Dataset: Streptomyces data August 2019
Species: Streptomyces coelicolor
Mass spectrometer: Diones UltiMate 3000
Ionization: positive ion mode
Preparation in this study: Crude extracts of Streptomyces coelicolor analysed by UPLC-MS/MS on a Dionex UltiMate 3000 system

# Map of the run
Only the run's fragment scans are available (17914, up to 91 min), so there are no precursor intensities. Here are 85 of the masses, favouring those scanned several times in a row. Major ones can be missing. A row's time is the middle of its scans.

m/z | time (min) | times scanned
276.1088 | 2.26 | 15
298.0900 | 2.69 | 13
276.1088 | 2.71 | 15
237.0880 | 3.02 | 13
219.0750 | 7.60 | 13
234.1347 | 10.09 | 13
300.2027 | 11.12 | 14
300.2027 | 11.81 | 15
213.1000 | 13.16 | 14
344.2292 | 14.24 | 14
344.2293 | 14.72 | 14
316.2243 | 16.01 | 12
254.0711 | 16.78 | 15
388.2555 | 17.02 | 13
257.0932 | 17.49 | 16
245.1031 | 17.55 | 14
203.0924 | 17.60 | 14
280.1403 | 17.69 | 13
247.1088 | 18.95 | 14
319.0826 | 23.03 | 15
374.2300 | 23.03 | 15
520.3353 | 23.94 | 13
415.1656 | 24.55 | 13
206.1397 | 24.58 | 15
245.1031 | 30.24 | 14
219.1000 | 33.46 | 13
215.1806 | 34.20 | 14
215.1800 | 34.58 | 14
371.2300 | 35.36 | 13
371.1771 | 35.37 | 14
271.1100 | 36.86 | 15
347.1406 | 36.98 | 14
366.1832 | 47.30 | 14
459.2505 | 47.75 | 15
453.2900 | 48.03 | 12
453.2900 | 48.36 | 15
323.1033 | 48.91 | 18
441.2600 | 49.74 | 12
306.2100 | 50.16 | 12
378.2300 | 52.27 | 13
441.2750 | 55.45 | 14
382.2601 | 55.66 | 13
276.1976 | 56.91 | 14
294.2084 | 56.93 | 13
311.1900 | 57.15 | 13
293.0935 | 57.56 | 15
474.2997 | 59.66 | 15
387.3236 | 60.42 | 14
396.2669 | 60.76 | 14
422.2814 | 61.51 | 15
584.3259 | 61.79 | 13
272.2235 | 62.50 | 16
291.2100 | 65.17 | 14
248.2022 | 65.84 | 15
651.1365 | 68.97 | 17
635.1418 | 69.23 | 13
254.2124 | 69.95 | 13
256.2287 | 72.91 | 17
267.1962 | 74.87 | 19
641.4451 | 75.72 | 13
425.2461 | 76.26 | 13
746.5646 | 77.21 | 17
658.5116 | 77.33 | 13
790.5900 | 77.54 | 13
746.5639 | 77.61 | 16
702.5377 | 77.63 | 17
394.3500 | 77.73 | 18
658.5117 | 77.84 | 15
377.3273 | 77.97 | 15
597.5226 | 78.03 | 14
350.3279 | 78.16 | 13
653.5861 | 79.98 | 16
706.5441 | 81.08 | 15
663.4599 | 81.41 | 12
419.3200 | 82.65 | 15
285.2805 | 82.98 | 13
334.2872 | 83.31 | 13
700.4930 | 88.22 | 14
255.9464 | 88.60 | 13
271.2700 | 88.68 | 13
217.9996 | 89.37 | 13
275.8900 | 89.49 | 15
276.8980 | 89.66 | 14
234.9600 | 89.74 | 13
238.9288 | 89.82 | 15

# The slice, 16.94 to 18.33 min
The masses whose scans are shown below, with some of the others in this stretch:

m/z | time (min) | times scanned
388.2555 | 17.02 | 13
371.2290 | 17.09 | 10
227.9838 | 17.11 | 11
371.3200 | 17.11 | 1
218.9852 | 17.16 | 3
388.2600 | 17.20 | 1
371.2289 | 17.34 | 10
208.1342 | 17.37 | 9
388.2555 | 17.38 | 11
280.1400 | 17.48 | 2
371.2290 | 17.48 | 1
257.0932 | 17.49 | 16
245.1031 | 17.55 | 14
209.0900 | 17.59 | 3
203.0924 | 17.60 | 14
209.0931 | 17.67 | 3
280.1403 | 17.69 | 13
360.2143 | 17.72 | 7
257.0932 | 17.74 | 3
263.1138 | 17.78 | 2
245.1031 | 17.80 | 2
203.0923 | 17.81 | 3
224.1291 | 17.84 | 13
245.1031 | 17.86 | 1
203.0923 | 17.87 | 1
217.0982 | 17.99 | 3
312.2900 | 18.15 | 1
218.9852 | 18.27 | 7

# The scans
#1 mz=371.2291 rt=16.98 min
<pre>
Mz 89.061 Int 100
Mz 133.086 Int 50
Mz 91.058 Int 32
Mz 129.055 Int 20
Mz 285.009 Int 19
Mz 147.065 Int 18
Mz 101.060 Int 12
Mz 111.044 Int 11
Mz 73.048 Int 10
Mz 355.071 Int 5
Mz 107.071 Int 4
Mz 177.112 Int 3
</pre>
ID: [M+H]+ of C16H34O9, probably Octaethylene glycol, OCCOCCOCCOCCOCCOCCOCCOCCO. Estimated probability 0.87.
Fragment ions:
- m/z 89.061 C4H9O2+ (*CCOCCO)
- m/z 101.060 C5H9O2+
- m/z 111.044 C6H7O2+
- m/z 129.055 C6H9O3+
- m/z 133.086 C6H13O3+ (*CCOCCOCCO)
Structure candidates for C16H34O9 [M+H]+, most likely first:
- Octaethylene glycol, OCCOCCOCCOCCOCCOCCOCCOCCO (0.87)
- something else (0.13)

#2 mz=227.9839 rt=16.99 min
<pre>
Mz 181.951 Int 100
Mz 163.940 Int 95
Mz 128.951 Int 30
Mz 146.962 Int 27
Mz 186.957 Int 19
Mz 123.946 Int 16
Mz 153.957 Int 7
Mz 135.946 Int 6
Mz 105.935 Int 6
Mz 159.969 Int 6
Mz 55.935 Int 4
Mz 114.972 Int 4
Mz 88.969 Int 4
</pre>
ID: Likely inorganic or metal-containing ion. Estimated probability 0.80.

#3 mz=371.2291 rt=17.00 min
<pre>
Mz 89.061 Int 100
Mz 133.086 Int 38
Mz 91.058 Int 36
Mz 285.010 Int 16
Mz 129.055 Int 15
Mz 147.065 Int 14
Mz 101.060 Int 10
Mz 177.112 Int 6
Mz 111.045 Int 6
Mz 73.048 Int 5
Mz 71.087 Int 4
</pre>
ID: [M+H]+ of C16H34O9, probably Octaethylene glycol, OCCOCCOCCOCCOCCOCCOCCOCCO. Estimated probability 0.87. Class: Organooxygen compounds.
Fragment ions:
- m/z 89.061 C4H9O2+ (*CCOCCO)
- m/z 101.060 C5H9O2+
- m/z 111.045 C6H7O2+
- m/z 129.055 C6H9O3+
- m/z 133.086 C6H13O3+ (*CCOCCOCCO)
- m/z 147.065 C6H11O4+
Structure candidates for C16H34O9 [M+H]+, most likely first:
- Octaethylene glycol, OCCOCCOCCOCCOCCOCCOCCOCCO (0.87)
- something else (0.13)

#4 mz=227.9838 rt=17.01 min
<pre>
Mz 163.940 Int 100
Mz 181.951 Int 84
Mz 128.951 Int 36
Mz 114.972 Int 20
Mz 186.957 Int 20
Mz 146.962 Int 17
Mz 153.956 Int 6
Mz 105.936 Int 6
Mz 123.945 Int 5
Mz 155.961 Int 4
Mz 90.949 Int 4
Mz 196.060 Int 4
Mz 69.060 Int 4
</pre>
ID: Likely inorganic or metal-containing ion. Estimated probability 0.80.

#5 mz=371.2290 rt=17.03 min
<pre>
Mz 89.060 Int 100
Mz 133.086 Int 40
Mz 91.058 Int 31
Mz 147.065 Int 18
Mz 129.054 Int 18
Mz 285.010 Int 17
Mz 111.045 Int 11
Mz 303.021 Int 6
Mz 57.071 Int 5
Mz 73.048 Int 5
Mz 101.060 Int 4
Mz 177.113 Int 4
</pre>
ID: [M+H]+ of C16H34O9, probably Octaethylene glycol, OCCOCCOCCOCCOCCOCCOCCOCCO. Estimated probability 0.87. Class: Organooxygen compounds.
Fragment ions:
- m/z 57.071 C4H9+
- m/z 89.060 C4H9O2+ (*CCOCCO)
- m/z 101.060 C5H9O2+
- m/z 111.045 C6H7O2+
- m/z 129.054 C6H9O3+
- m/z 133.086 C6H13O3+ (*CCOCCOCCO)
- m/z 147.065 C6H11O4+
Structure candidates for C16H34O9 [M+H]+, most likely first:
- Octaethylene glycol, OCCOCCOCCOCCOCCOCCOCCOCCO (0.87)
- something else (0.13)

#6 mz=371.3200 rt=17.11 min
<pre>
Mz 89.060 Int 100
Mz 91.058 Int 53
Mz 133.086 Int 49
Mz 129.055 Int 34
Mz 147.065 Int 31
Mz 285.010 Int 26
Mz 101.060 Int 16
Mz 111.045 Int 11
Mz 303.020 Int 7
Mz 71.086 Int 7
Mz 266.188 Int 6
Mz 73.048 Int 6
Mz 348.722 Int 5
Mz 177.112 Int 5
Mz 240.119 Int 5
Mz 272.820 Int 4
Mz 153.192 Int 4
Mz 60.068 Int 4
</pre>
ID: Low-mass fragments fit 129.055 C6H9O3+, 111.045 C6H7O2+, 101.060 C5H9O2+, 89.060 C4H9O2+, 71.086 C5H11+.

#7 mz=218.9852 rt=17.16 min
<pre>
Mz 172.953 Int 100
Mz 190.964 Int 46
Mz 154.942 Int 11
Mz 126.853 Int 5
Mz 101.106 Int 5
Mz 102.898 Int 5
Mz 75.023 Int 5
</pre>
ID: Likely inorganic or metal-containing ion. Estimated probability 0.80.

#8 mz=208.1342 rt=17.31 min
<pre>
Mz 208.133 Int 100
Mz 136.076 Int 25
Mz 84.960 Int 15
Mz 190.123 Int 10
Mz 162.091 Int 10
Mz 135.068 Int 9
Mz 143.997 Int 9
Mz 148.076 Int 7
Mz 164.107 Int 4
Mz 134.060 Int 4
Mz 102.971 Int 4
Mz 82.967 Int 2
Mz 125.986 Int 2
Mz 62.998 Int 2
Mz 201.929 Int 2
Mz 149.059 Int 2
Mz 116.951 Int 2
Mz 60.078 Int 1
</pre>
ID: Ion formula C12H18NO2+; adduct and structure open. A better scan would help confirm this. Estimated probability 0.98.
Fragment ions:
- m/z 134.060 C8H8NO+ loss of C4H10O
- m/z 135.068 C8H9NO+•
- m/z 136.076 C8H10NO+ loss of C4H8O
- m/z 148.076 C9H10NO+ loss of C3H8O
- m/z 162.091 C10H12NO+ loss of C2H6O
- m/z 190.123 C12H16NO+ loss of H2O
- m/z 208.133 C12H18NO2+ precursor

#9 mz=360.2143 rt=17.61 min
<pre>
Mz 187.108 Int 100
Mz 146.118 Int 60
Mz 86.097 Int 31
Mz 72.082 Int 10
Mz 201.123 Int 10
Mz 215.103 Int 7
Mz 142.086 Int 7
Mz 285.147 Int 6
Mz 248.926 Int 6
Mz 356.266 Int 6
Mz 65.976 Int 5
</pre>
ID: C16H30N3O6+; most likely C16H29N3O6 as [M+H]+. No structure assigned. Estimated probability 0.99. Class: Polypeptides.
Fragment ions:
- m/z 72.082 C4H10N+
- m/z 86.097 C5H12N+
- m/z 146.118 C7H16NO2+
- m/z 187.108 C8H15N2O3+
- m/z 215.103 C9H15N2O4+
- m/z 285.147 C13H21N2O5+ loss of C3H9NO

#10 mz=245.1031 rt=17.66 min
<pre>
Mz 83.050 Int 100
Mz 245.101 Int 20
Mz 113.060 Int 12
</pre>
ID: Ion formula C11H17O6+; adduct and structure open. Estimated probability 0.99.
Fragment ions:
- m/z 83.050 C5H7O+
- m/z 113.060 C6H9O2+
- m/z 245.101 C11H17O6+ precursor

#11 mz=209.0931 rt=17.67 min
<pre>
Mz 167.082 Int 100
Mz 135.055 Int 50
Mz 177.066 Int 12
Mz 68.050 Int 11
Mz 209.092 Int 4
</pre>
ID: Ion formula C10H13N2O3+; adduct and structure open. Estimated probability 0.99.
Fragment ions:
- m/z 68.050 C4H6N+
- m/z 135.055 C7H7N2O+ loss of C3H6O2
- m/z 167.082 C8H11N2O2+ loss of C2H2O
- m/z 177.066 C9H9N2O2+ loss of CH4O
- m/z 209.092 C10H13N2O3+ precursor
Structure candidates for C10H12N2O3 [M+H]+, most likely first:
- methyl N-(3-acetamidophenyl)carbamate, COC(=O)Nc1cccc(NC(C)=O)c1 (0.12)
- something else (0.88)

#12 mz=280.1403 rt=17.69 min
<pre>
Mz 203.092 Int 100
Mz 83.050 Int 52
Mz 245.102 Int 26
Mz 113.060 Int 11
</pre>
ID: Low-mass fragments fit 113.060 C6H9O2+, 83.050 C5H7O+.

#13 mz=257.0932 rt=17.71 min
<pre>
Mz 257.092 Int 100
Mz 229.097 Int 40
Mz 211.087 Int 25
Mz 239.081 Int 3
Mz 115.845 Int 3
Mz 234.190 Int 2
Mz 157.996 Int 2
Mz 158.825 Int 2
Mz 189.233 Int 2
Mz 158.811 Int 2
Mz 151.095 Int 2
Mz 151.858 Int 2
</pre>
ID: Precursor loses CO to 229.097, CH2O2 to 211.087.

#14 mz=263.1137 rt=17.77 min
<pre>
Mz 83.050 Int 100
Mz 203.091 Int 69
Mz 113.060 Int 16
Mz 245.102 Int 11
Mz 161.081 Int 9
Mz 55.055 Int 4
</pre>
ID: C11H19O7+; most likely C11H18O7 as [M+H]+. No structure assigned. Estimated probability 1.00. Class: Carboxylic acids and derivatives.
Fragment ions:
- m/z 83.050 C5H7O+
- m/z 113.060 C6H9O2+
- m/z 161.081 C7H13O4+
Structure candidates for C11H18O7 [M+H]+, most likely first:
- [2,2-bis(acetyloxymethyl)-3-hydroxypropyl] acetate, CC(=O)OCC(CO)(COC(C)=O)COC(C)=O (in silico) (0.16)
- something else (0.84)

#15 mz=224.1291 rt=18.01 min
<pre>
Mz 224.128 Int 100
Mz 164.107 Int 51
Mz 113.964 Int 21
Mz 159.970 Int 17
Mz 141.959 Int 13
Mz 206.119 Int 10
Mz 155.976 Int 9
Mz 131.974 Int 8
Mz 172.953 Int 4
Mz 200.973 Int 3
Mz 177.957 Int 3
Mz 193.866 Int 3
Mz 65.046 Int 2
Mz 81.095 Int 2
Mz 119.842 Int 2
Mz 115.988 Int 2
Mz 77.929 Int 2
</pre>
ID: Ion formula C12H18NO3+; adduct and structure open. A better scan would help confirm this.

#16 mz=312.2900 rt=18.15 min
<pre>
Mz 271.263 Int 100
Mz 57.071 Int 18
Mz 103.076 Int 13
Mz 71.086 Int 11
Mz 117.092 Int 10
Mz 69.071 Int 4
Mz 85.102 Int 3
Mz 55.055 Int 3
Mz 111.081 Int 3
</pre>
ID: Best ion formula, uncertain: C19H38NO2+. This ion alone may not settle the call.

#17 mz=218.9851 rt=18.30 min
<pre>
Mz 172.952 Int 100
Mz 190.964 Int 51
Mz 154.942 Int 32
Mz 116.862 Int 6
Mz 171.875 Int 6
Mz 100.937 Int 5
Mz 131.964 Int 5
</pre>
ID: Likely inorganic or metal-containing ion. Estimated probability 0.80.

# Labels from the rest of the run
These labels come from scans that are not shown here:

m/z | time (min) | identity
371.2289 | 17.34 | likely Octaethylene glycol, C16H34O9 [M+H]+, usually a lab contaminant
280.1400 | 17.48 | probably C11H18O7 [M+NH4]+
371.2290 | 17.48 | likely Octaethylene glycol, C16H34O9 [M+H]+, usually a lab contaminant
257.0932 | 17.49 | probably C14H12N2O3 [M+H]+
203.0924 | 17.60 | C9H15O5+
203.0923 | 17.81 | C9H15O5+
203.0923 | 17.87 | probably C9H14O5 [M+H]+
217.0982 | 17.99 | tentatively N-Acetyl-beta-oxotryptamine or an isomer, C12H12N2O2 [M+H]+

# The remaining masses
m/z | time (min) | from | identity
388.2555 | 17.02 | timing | probably [M+NH4]+ of the molecule that gives 371.2290 (likely Octaethylene glycol), usually a lab contaminant
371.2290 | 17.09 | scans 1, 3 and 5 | likely Octaethylene glycol, C16H34O9 [M+H]+, usually a lab contaminant
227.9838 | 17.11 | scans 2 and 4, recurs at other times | probably an inorganic or metal-containing ion (perhaps background, or a peak's tail)
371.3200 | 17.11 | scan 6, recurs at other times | unassigned (perhaps background, or a peak's tail)
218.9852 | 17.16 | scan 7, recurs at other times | probably an inorganic or metal-containing ion (perhaps background, or a peak's tail)
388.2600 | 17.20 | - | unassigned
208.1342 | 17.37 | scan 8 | probably C12H18NO2+
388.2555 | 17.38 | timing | probably [M+NH4]+ of the molecule that gives 371.2289 (likely Octaethylene glycol), usually a lab contaminant
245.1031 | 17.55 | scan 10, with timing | probably [M+H-H2O]+ of the molecule that gives 280.1400 (C11H18O7)
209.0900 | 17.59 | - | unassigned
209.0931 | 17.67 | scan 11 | C10H13N2O3+
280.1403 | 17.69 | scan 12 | unassigned
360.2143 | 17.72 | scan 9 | probably C16H29N3O6 [M+H]+
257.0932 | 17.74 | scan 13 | unassigned
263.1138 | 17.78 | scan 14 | probably C11H18O7 [M+H]+
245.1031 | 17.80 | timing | probably [M+H-H2O]+ of the molecule that gives 263.1138 (C11H18O7)
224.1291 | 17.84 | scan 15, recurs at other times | probably C12H18NO3+ (perhaps background, or a peak's tail)
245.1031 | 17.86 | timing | probably [M+H-H2O]+ of the molecule that gives 263.1138 (C11H18O7)
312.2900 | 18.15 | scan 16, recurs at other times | tentatively C19H38NO2+ (perhaps background, or a peak's tail)
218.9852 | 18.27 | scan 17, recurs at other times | probably an inorganic or metal-containing ion (perhaps background, or a peak's tail)

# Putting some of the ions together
- At 17.09 min, 2 masses probably come from one molecule, likely Octaethylene glycol (C16H34O9), usually a lab contaminant: 371.2290 [M+H]+ and 388.2555 [M+NH4]+.
- At 17.34 min, 2 masses probably come from one molecule, likely Octaethylene glycol (C16H34O9), usually a lab contaminant: 371.2289 [M+H]+ and 388.2555 [M+NH4]+.
- At 17.48 min, 2 masses probably come from one molecule, C11H18O7: 280.1400 [M+NH4]+ and 245.1031 [M+H-H2O]+.
- At 17.78 min, 3 masses probably come from one molecule, C11H18O7: 263.1138 [M+H]+, 245.1031 [M+H-H2O]+ and 245.1031 [M+H-H2O]+.